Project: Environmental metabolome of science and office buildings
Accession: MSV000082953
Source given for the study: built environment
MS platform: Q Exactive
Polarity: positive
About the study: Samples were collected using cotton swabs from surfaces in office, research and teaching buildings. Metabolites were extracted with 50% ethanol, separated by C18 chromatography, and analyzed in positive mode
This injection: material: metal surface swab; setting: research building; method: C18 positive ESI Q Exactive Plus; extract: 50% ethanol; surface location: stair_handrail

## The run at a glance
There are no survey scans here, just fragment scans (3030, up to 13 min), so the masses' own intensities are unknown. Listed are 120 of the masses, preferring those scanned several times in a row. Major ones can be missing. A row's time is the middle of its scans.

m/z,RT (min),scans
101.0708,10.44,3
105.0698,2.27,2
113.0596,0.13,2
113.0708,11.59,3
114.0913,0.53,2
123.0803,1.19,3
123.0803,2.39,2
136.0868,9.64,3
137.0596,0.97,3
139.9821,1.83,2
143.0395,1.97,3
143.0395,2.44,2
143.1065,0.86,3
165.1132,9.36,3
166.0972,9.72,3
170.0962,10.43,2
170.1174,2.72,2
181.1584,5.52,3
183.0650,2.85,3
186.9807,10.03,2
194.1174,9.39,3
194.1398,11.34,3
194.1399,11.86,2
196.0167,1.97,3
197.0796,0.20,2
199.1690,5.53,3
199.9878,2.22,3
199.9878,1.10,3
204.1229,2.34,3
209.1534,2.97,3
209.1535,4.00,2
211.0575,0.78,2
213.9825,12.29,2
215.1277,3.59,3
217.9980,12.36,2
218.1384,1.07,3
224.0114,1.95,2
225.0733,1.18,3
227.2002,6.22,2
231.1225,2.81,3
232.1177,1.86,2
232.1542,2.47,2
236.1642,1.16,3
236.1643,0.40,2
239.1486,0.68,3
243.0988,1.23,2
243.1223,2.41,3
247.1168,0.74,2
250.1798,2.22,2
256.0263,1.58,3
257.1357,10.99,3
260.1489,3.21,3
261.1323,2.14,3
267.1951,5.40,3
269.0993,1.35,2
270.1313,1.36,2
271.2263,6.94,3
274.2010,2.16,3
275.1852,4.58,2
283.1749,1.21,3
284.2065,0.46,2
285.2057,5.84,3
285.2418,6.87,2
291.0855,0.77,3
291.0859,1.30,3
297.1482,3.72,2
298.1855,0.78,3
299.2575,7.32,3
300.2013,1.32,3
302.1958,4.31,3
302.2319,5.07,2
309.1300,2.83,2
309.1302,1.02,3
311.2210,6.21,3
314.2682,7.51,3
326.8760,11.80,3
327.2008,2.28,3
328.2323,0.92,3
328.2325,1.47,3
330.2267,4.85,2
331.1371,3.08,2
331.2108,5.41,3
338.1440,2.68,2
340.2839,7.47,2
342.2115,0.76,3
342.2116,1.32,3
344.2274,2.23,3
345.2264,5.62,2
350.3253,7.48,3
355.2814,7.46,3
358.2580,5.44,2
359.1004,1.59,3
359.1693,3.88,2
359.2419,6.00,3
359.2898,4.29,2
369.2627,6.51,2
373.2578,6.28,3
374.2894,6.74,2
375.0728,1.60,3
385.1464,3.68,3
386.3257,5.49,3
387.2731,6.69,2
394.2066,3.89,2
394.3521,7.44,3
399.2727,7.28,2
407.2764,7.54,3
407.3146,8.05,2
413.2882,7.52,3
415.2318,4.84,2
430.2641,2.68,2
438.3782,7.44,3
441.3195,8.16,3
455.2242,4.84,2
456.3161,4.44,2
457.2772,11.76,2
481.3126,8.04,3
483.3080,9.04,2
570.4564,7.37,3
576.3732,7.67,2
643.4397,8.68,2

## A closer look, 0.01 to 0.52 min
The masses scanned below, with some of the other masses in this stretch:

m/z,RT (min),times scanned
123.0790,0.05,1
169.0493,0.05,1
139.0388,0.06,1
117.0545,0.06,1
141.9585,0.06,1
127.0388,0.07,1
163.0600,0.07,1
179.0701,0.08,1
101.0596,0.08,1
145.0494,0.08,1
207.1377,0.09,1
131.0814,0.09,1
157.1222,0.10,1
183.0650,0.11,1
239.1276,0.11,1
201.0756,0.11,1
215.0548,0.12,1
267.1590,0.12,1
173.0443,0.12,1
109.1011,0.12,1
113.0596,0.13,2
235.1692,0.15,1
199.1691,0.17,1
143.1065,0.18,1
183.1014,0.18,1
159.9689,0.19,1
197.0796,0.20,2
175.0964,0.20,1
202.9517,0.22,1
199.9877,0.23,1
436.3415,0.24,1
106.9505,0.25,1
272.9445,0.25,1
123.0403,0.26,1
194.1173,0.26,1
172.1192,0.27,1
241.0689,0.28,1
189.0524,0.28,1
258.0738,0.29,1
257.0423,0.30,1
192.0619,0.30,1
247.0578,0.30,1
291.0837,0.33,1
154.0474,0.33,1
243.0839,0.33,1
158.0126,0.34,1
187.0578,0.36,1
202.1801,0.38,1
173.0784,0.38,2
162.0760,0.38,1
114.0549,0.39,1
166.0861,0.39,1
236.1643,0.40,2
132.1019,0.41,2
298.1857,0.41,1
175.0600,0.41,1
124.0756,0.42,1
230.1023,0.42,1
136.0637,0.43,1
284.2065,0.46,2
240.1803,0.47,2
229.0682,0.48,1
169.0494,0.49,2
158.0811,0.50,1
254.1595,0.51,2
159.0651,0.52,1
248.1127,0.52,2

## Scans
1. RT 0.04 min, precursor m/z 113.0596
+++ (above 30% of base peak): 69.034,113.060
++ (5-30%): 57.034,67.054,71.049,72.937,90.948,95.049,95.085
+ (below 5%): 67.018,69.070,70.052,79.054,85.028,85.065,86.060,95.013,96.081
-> Ion formula C6H9O2+; adduct and structure open.
Peak assignments: 57.034: C3H5O+ (C3H4O lost); 67.018: C4H3O+ (C2H6O lost); 67.054: C5H7+ (CH2O2 lost); 69.034: C4H5O+ (C2H4O lost); 69.070: C5H9+ (CO2 lost); 71.049: C4H7O+ (C2H2O lost); 85.028: C4H5O2+ (C2H4 lost); 85.065: C5H9O+ (CO lost); 95.049: C6H7O+ (H2O lost); 113.060: precursor
Ranked candidates for C6H10O3 [M+H-H2O]+: (Hydroxyethyl)methacrylate, C=C(C)C(=O)OCCO 0.14; something else 0.86

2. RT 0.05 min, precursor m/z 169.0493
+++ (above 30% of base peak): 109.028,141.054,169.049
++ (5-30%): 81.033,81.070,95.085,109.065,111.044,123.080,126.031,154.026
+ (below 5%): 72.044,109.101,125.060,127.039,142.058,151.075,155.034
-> Ion formula C8H9O4+; adduct and structure open.
Peak assignments: 81.033: C5H5O+ (C3H4O3 lost); 81.070: C6H9+ (C2O4 lost); 109.028: C6H5O2+ (C2H4O2 lost); 111.044: C6H7O2+ (C2H2O2 lost); 125.060: C7H9O2+ (CO2 lost); 126.031: C6H6O3+•; 141.054: C7H9O3+ (CO lost); 169.049: precursor

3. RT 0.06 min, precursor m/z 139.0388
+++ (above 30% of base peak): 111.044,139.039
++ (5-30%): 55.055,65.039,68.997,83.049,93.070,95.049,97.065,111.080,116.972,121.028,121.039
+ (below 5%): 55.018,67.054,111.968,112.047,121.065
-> Ion formula C7H7O3+; adduct and structure open.
Peak assignments: 55.018: C3H3O+ (C4H4O2 lost); 55.055: C4H7+ (C3O3 lost); 65.039: C5H5+ (C2H2O3 lost); 67.054: C5H7+ (C2O3 lost); 68.997: C3HO2+ (C4H6O lost); 83.049: C5H7O+ (C2O2 lost); 95.049: C6H7O+ (CO2 lost); 111.044: C6H7O2+ (CO lost); 121.028: C7H5O2+ (H2O lost); 139.039: precursor

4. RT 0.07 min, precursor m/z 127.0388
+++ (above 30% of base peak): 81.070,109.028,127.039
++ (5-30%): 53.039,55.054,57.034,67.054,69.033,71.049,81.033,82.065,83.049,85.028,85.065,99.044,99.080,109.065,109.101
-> Ion formula C6H7O3+; adduct and structure open.
Peak assignments: 53.039: C4H5+ (C2H2O3 lost); 55.054: C4H7+ (C2O3 lost); 57.034: C3H5O+ (C3H2O2 lost); 69.033: C4H5O+ (C2H2O2 lost); 71.049: C4H7O+ (C2O2 lost); 81.033: C5H5O+ (CH2O2 lost); 83.049: C5H7O+ (CO2 lost); 85.028: C4H5O2+ (C2H2O lost); 99.044: C5H7O2+ (CO lost); 109.028: C6H5O2+ (H2O lost); 127.039: precursor

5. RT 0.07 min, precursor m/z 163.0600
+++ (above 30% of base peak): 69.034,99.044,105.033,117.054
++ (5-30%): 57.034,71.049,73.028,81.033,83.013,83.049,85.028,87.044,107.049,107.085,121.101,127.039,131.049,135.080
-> Ion formula C6H11O5+; adduct and structure open.
Peak assignments: 57.034: C3H5O+ (C3H6O4 lost); 69.034: C4H5O+ (C2H6O4 lost); 71.049: C4H7O+ (C2H4O4 lost); 73.028: C3H5O2+ (C3H6O3 lost); 81.033: C5H5O+; 83.013: C4H3O2+; 83.049: C5H7O+ (CH4O4 lost); 85.028: C4H5O2+ (C2H6O3 lost); 87.044: C4H7O2+ (C2H4O3 lost); 99.044: C5H7O2+ (CH2O2 + H2O lost); 117.054: C5H9O3+ (CH2O2 lost); 127.039: C6H7O3+ (2 H2O lost)

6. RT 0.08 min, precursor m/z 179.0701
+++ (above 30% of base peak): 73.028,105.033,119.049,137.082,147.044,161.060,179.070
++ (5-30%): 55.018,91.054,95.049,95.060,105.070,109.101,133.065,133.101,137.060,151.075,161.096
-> Ion formula C10H11O3+; adduct and structure open.
Peak assignments: 55.018: C3H3O+ (C7H8O2 lost); 73.028: C3H5O2+ (C7H6O lost); 91.054: C7H7+ (C3H4O3 lost); 95.049: C6H7O+ (C4H4O2 lost); 105.033: C7H5O+ (C3H6O2 lost); 105.070: C8H9+ (C2H2O3 lost); 119.049: C8H7O+ (C2H4O2 lost); 133.065: C9H9O+ (CH2O2 lost); 137.060: C8H9O2+ (C2H2O lost); 147.044: C9H7O2+ (CH4O lost); 151.075: C9H11O2+ (CO lost); 161.060: C10H9O2+ (H2O lost); 179.070: precursor

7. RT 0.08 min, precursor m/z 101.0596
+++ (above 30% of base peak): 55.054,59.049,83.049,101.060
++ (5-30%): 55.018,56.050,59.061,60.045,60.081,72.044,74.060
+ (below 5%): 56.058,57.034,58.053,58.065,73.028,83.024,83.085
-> C5H9O2+; most likely C5H8O2 as [M+H]+. No structure assigned.
Peak assignments: 55.018: C3H3O+ (C2H6O lost); 55.054: C4H7+ (CH2O2 lost); 59.049: C3H7O+ (C2H2O lost); 83.049: C5H7O+ (H2O lost); 101.060: precursor
Ranked candidates for C5H8O2 [M+H]+: 5-valerolactone, O=C1CCCCO1 0.24; pent-2-enoic acid, CCC=CC(=O)O 0.11; 4-ethyloxetan-2-one, CCC1CC(=O)O1 0.03; Cyclobutanecarboxylic acid, O=C(O)C1CCC1 0.03; something else 0.59

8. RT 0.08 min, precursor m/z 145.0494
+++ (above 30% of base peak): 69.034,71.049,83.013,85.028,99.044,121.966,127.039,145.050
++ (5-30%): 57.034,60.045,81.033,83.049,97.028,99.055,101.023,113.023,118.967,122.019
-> Ion formula C6H9O4+; adduct and structure open.
Peak assignments: 57.034: C3H5O+ (C3H4O3 lost); 69.034: C4H5O+ (C2H4O3 lost); 71.049: C4H7O+ (C2H2O3 lost); 81.033: C5H5O+ (CH2O2 + H2O lost); 83.013: C4H3O2+ (C2H6O2 lost); 83.049: C5H7O+ (CH2O3 lost); 85.028: C4H5O2+ (C2H4O2 lost); 97.028: C5H5O2+ (CH4O2 lost); 99.044: C5H7O2+ (CH2O2 lost); 101.023: C4H5O3+ (C2H4O lost); 113.023: C5H5O3+ (CH4O lost); 127.039: C6H7O3+ (H2O lost); 145.050: precursor

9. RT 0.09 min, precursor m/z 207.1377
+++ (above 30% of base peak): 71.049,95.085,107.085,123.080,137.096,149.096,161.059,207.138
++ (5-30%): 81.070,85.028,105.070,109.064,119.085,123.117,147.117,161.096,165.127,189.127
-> Ion formula C13H19O2+; adduct and structure open.
Peak assignments: 71.049: C4H7O+ (C9H12O lost); 81.070: C6H9+ (C7H10O2 lost); 85.028: C4H5O2+ (C9H14 lost); 95.085: C7H11+ (C6H8O2 lost); 105.070: C8H9+ (C5H10O2 lost); 107.085: C8H11+ (C5H8O2 lost); 109.064: C7H9O+ (C6H10O lost); 119.085: C9H11+ (C4H8O2 lost); 123.080: C8H11O+ (C5H8O lost); 123.117: C9H15+ (C4H4O2 lost); 137.096: C9H13O+ (C4H6O lost); 147.117: C11H15+ (C2H4O2 lost); 149.096: C10H13O+ (C3H6O lost); 161.096: C11H13O+ (C2H6O lost); 165.127: C11H17O+ (C2H2O lost); 189.127: C13H17O+ (H2O lost); 207.138: precursor

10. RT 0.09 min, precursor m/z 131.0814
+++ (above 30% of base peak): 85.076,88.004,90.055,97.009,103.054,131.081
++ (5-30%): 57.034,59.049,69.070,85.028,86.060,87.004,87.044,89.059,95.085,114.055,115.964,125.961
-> Ion formula C5H11N2O2+; adduct and structure open.
Peak assignments: 57.034: C3H5O+ (C2H6N2O lost); 59.049: C3H7O+ (C2H4N2O lost); 85.028: C4H5O2+ (CH6N2 lost); 85.076: C4H9N2+ (CH2O2 lost); 86.060: C4H8NO+ (CH3NO lost); 87.044: C4H7O2+ (CH4N2 lost); 89.059: C4H9O2+ (CH2N2 lost); 90.055: C3H8NO2+ (C2H3N lost); 114.055: C5H8NO2+ (NH3 lost); 131.081: precursor

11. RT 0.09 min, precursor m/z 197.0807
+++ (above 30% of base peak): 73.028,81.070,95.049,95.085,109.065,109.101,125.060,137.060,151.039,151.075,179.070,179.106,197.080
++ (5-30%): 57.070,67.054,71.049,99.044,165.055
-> C10H13O4+; most likely C10H12O4 as [M+H]+. No structure assigned.
Peak assignments: 57.070: C4H9+ (C6H4O4 lost); 67.054: C5H7+ (C5H6O4 lost); 71.049: C4H7O+ (C6H6O3 lost); 73.028: C3H5O2+ (C7H8O2 lost); 81.070: C6H9+ (C4H4O4 lost); 95.049: C6H7O+ (C4H6O3 lost); 95.085: C7H11+ (C3H2O4 lost); 99.044: C5H7O2+ (C5H6O2 lost); 109.065: C7H9O+ (C3H4O3 lost); 109.101: C8H13+ (C2O4 lost); 125.060: C7H9O2+ (C3H4O2 lost); 137.060: C8H9O2+ (C2H4O2 lost); 151.039: C8H7O3+ (C2H6O lost); 151.075: C9H11O2+ (CH2O2 lost); 165.055: C9H9O3+ (CH4O lost); 179.070: C10H11O3+ (H2O lost); 197.080: precursor

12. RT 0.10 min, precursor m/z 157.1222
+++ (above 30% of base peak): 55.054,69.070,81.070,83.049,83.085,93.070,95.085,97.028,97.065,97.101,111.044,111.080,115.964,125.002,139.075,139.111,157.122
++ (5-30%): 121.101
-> C9H17O2+; most likely C9H16O2 as [M+H]+. No structure assigned. Likely class: Lactones.
Peak assignments: 55.054: C4H7+ (C5H10O2 lost); 69.070: C5H9+ (C4H8O2 lost); 81.070: C6H9+ (C3H8O2 lost); 83.049: C5H7O+ (C4H10O lost); 83.085: C6H11+ (C3H6O2 lost); 93.070: C7H9+; 95.085: C7H11+ (C2H6O2 lost); 97.065: C6H9O+ (C3H8O lost); 97.101: C7H13+ (C2H4O2 lost); 111.080: C7H11O+ (C2H6O lost); 121.101: C9H13+ (2 H2O lost); 139.111: C9H15O+ (H2O lost); 157.122: precursor
Ranked candidates for C9H16O2 [M+H]+: Hept-trans-2-en-1-yl acetate, CCCCC=CCOC(C)=O 0.07; hex-2-en-1-yl propanoate, CCCC=CCOC(=O)CC 0.06; Delta-nonalactone, CCCCC1CCCC(=O)O1 0.04; Allyl hexanoate, C=CCOC(=O)CCCCC 0.03; something else 0.80

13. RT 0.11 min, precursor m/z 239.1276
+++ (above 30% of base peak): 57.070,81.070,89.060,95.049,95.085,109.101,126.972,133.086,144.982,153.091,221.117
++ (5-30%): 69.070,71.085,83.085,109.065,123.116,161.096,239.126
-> C13H19O4+; most likely C13H18O4 as [M+H]+. No structure assigned.
Peak assignments: 57.070: C4H9+ (C9H10O4 lost); 69.070: C5H9+ (C8H10O4 lost); 71.085: C5H11+ (C8H8O4 lost); 81.070: C6H9+ (C7H10O4 lost); 83.085: C6H11+ (C7H8O4 lost); 89.060: C4H9O2+ (C9H10O2 lost); 95.049: C6H7O+ (C7H12O3 lost); 95.085: C7H11+ (C6H8O4 lost); 109.065: C7H9O+ (C6H10O3 lost); 109.101: C8H13+ (C5H6O4 lost); 123.116: C9H15+ (C4H4O4 lost); 133.086: C6H13O3+ (C7H6O lost); 153.091: C9H13O2+ (C4H6O2 lost); 161.096: C11H13O+ (C2H6O3 lost); 221.117: C13H17O3+ (H2O lost); 239.126: precursor

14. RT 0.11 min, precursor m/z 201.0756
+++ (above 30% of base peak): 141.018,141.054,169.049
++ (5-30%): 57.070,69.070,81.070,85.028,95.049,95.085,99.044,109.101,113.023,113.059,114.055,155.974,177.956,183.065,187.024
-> Ion formula C9H13O5+; adduct and structure open.
Peak assignments: 57.070: C4H9+ (C5H4O5 lost); 69.070: C5H9+ (C4H4O5 lost); 81.070: C6H9+ (C3H4O5 lost); 85.028: C4H5O2+ (C5H8O3 lost); 95.049: C6H7O+ (C3H6O4 lost); 95.085: C7H11+ (C2H2O5 lost); 99.044: C5H7O2+ (C4H6O3 lost); 113.023: C5H5O3+ (C4H8O2 lost); 113.059: C6H9O2+ (C3H4O3 lost); 141.018: C6H5O4+ (C3H8O lost); 141.054: C7H9O3+ (C2H4O2 lost); 169.049: C8H9O4+ (CH4O lost); 183.065: C9H11O4+ (H2O lost)

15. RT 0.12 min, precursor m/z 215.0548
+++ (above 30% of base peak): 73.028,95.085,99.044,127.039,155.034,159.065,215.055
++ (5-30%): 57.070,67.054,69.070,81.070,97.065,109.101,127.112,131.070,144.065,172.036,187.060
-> Ion formula C9H11O6+; adduct and structure open.
Peak assignments: 67.054: C5H7+ (C4H4O6 lost); 69.070: C5H9+ (C4H2O6 lost); 73.028: C3H5O2+ (C6H6O4 lost); 81.070: C6H9+ (C3H2O6 lost); 97.065: C6H9O+ (C3H2O5 lost); 99.044: C5H7O2+ (C4H4O4 lost); 127.039: C6H7O3+ (C3H4O3 lost); 131.070: C6H11O3+ (C3O3 lost); 155.034: C7H7O4+ (C2H4O2 lost); 159.065: C7H11O4+ (C2O2 lost); 172.036: C7H8O5+•; 187.060: C8H11O5+ (CO lost); 215.055: precursor

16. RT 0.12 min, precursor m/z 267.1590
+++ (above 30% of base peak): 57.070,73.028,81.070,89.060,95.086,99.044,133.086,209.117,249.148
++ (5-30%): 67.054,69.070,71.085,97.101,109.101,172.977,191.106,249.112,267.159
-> Ion formula C15H23O4+; adduct and structure open.
Peak assignments: 57.070: C4H9+; 67.054: C5H7+; 69.070: C5H9+ (C10H14O4 lost); 71.085: C5H11+ (C10H12O4 lost); 73.028: C3H5O2+ (C12H18O2 lost); 81.070: C6H9+ (C9H14O4 lost); 95.086: C7H11+ (C8H12O4 lost); 97.101: C7H13+ (C8H10O4 lost); 99.044: C5H7O2+ (C10H16O2 lost); 109.101: C8H13+ (C7H10O4 lost); 191.106: C12H15O2+ (C3H8O2 lost); 209.117: C12H17O3+ (C3H6O lost); 249.148: C15H21O3+ (H2O lost); 267.159: precursor

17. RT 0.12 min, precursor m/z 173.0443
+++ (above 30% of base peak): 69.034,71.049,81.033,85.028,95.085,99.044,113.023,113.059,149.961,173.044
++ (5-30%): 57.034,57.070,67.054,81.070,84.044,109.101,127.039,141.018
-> Best ion formula, uncertain: C7H9O5+.
Peak assignments: 57.034: C3H5O+ (C4H4O4 lost); 57.070: C4H9+ (C3O5 lost); 67.054: C5H7+ (C2H2O5 lost); 69.034: C4H5O+ (C3H4O4 lost); 71.049: C4H7O+ (C3H2O4 lost); 81.033: C5H5O+ (C2H4O4 lost); 85.028: C4H5O2+ (C3H4O3 lost); 99.044: C5H7O2+ (C2H2O3 lost); 113.023: C5H5O3+ (C2H4O2 lost); 127.039: C6H7O3+ (CH2O2 lost); 141.018: C6H5O4+ (CH4O lost); 173.044: precursor

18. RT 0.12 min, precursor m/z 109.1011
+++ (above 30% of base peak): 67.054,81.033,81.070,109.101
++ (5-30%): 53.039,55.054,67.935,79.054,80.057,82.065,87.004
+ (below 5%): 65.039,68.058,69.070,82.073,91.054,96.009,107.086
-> Ion formula C8H13+; adduct and structure open.
Peak assignments: 53.039: C4H5+ (C4H8 lost); 55.054: C4H7+ (C4H6 lost); 67.054: C5H7+ (C3H6 lost); 79.054: C6H7+ (C2H6 lost); 81.070: C6H9+ (C2H4 lost); 109.101: precursor

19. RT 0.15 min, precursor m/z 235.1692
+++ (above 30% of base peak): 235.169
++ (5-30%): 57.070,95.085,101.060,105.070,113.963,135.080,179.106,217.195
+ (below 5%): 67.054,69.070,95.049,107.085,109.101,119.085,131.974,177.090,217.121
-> Ion formula C15H23O2+; adduct and structure open.
Peak assignments: 57.070: C4H9+ (C11H14O2 lost); 67.054: C5H7+ (C10H16O2 lost); 69.070: C5H9+ (C10H14O2 lost); 95.049: C6H7O+ (C9H16O lost); 95.085: C7H11+ (C8H12O2 lost); 101.060: C5H9O2+ (C10H14 lost); 105.070: C8H9+ (C7H14O2 lost); 107.085: C8H11+ (C7H12O2 lost); 109.101: C8H13+ (C7H10O2 lost); 119.085: C9H11+ (C6H12O2 lost); 135.080: C9H11O+ (C6H12O lost); 177.090: C11H13O2+ (C4H10 lost); 179.106: C11H15O2+ (C4H8 lost); 235.169: precursor

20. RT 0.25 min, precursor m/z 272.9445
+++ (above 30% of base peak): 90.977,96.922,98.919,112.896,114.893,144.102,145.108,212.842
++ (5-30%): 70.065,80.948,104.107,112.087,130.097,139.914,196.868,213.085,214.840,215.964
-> Low-mass fragments fit 70.065 C4H8N+. Possible markers: 70.065 (proline immonium).

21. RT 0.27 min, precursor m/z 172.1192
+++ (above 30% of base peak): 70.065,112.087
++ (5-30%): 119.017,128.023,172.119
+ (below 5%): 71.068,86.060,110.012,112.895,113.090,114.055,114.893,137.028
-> Ion formula C6H14N5O+; adduct and structure open.
Peak assignments: 70.065: C4H8N+ (C2H6N4O lost); 112.087: C5H10N3+ (CH4N2O lost); 172.119: precursor

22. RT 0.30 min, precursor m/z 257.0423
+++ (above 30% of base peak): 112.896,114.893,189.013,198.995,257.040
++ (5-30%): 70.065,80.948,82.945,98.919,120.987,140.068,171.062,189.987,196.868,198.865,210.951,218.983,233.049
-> Low-mass fragments fit 70.065 C4H8N+.

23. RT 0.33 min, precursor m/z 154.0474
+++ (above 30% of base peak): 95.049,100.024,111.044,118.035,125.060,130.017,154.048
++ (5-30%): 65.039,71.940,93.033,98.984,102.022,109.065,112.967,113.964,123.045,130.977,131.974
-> Unassigned.

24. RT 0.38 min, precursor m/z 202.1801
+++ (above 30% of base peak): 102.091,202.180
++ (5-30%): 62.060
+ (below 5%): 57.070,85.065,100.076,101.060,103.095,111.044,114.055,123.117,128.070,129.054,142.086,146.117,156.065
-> Likely 4-Hydroxy-1-(2-hydroxyethyl)-2,2,6,6-tetramethylpiperidine, CC1(C)CC(O)CC(C)(C)N1CCO (C11H23NO2, [M+H]+).
Peak assignments: 62.060: C2H8NO+ (C9H16O lost); 85.065: C5H9O+ (C6H15NO lost); 102.091: C5H12NO+ (C6H12O lost); 123.117: C9H15+; 146.117: C7H16NO2+ (C4H8 lost); 202.180: precursor
Ranked candidates for C11H23NO2 [M+H]+: 4-Hydroxy-1-(2-hydroxyethyl)-2,2,6,6-tetramethylpiperidine, CC1(C)CC(O)CC(C)(C)N1CCO 0.77; 1-(2-hydroxyethyl)-2,2,5,6-tetramethylpiperidin-4-ol, CC1C(O)CC(C)(C)N(CCO)C1C 0.04; 1-(2-hydroxyethyl)-2,2,5,5-tetramethylpiperidin-4-ol, CC1(C)CN(CCO)C(C)(C)CC1O 0.04; something else 0.15

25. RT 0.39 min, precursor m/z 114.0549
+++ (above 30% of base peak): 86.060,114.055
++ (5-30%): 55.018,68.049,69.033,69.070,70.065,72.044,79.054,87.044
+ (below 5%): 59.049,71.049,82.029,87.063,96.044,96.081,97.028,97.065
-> Ion formula C5H8NO2+; adduct and structure open.
Peak assignments: 55.018: C3H3O+ (C2H5NO lost); 68.049: C4H6N+ (CH2O2 lost); 69.033: C4H5O+ (CH3NO lost); 70.065: C4H8N+ (CO2 lost); 72.044: C3H6NO+ (C2H2O lost); 86.060: C4H8NO+ (CO lost); 87.044: C4H7O2+ (HCN lost); 96.044: C5H6NO+ (H2O lost); 114.055: precursor

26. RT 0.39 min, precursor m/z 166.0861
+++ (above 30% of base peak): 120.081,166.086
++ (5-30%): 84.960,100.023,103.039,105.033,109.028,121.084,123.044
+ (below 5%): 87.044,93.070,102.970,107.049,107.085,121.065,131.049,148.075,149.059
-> Likely Phenylalanine, NC(Cc1ccccc1)C(=O)O (C9H11NO2, [M+H]+).
Peak assignments: 87.044: C4H7O2+ (C5H5N lost); 105.033: C7H5O+ (C2H7NO lost); 109.028: C6H5O2+ (C3H7N lost); 120.081: C8H10N+ phenylalanine immonium; 123.044: C7H7O2+ (C2H5N lost); 166.086: precursor
Ranked candidates for C9H11NO2 [M+H]+: Phenylalanine, NC(Cc1ccccc1)C(=O)O 0.89; something else 0.11

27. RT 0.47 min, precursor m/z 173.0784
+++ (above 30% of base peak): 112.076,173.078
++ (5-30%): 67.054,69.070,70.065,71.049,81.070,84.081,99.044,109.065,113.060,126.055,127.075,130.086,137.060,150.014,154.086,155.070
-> Best ion formula, uncertain: C6H14NaO4+. This spectrum alone may not be enough to confirm it.

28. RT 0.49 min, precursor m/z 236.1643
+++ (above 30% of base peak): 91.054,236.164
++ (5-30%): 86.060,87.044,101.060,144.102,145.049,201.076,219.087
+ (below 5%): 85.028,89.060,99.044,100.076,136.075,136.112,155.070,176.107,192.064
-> C14H22NO2+; most likely C14H21NO2 as [M+H]+. No structure assigned.
Peak assignments: 85.028: C4H5O2+ (C10H17N lost); 86.060: C4H8NO+ (C10H14O lost); 87.044: C4H7O2+ (C10H15N lost); 91.054: C7H7+ (C7H15NO2 lost); 99.044: C5H7O2+ (C9H15N lost); 100.076: C5H10NO+ (C9H12O lost); 101.060: C5H9O2+ (C9H13N lost); 136.075: C8H10NO+ (C6H12O lost); 136.112: C9H14N+ (C5H8O2 lost); 144.102: C7H14NO2+ (C7H8 lost); 176.107: C11H14NO+ (C3H8O lost); 236.164: precursor

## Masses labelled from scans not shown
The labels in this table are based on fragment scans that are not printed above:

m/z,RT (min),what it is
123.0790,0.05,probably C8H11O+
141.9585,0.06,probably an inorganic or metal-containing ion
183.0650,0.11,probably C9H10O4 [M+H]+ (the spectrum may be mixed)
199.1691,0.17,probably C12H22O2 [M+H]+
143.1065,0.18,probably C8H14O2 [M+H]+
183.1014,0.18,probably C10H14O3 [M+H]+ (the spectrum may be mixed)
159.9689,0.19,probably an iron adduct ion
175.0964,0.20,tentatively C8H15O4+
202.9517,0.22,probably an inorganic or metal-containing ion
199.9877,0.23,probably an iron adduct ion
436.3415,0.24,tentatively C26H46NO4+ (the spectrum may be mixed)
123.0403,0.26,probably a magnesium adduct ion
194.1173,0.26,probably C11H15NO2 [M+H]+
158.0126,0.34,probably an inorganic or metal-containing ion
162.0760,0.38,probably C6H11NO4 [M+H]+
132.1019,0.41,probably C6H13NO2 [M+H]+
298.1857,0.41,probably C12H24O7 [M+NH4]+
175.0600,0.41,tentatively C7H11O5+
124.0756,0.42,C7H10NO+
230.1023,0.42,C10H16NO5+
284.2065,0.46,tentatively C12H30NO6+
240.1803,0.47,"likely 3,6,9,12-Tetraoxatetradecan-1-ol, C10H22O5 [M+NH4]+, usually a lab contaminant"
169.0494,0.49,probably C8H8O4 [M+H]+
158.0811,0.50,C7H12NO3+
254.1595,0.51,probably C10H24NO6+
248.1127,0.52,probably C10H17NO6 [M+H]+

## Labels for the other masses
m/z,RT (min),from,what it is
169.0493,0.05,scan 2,C8H9O4+
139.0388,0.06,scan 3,C7H7O3+
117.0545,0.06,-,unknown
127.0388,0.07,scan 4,C6H7O3+
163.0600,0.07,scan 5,C6H11O5+
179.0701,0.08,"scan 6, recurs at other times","C10H11O3+ (perhaps background, or a peak's tail)"
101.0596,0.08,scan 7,probably C5H8O2 [M+H]+
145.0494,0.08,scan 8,C6H9O4+
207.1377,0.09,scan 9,C13H19O2+
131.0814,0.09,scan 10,C5H11N2O2+
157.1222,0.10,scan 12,probably C9H16O2 [M+H]+
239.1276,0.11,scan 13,probably C13H18O4 [M+H]+
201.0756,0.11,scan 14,C9H13O5+
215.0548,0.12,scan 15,C9H11O6+
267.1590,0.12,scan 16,C15H23O4+
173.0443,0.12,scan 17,tentatively C7H9O5+
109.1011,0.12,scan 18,C8H13+
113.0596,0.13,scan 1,C6H9O2+
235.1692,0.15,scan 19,C15H23O2+
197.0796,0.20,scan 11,probably C10H12O4 [M+H]+
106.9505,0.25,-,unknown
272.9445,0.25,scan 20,unknown
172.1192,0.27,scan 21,C6H14N5O+
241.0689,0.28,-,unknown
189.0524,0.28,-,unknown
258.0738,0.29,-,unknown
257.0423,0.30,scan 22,unknown
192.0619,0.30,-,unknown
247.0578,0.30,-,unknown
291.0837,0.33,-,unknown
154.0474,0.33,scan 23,unknown
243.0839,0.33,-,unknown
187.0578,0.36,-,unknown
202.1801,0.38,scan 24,"likely 4-Hydroxy-1-(2-hydroxyethyl)-2,2,6,6-tetramethylpiperidine, C11H23NO2 [M+H]+, usually a lab contaminant"
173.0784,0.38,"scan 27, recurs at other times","tentatively C6H14NaO4+ (perhaps background, or a peak's tail)"
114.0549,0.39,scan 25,C5H8NO2+
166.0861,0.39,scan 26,"likely Phenylalanine, C9H11NO2 [M+H]+"
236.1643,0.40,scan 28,probably C14H21NO2 [M+H]+
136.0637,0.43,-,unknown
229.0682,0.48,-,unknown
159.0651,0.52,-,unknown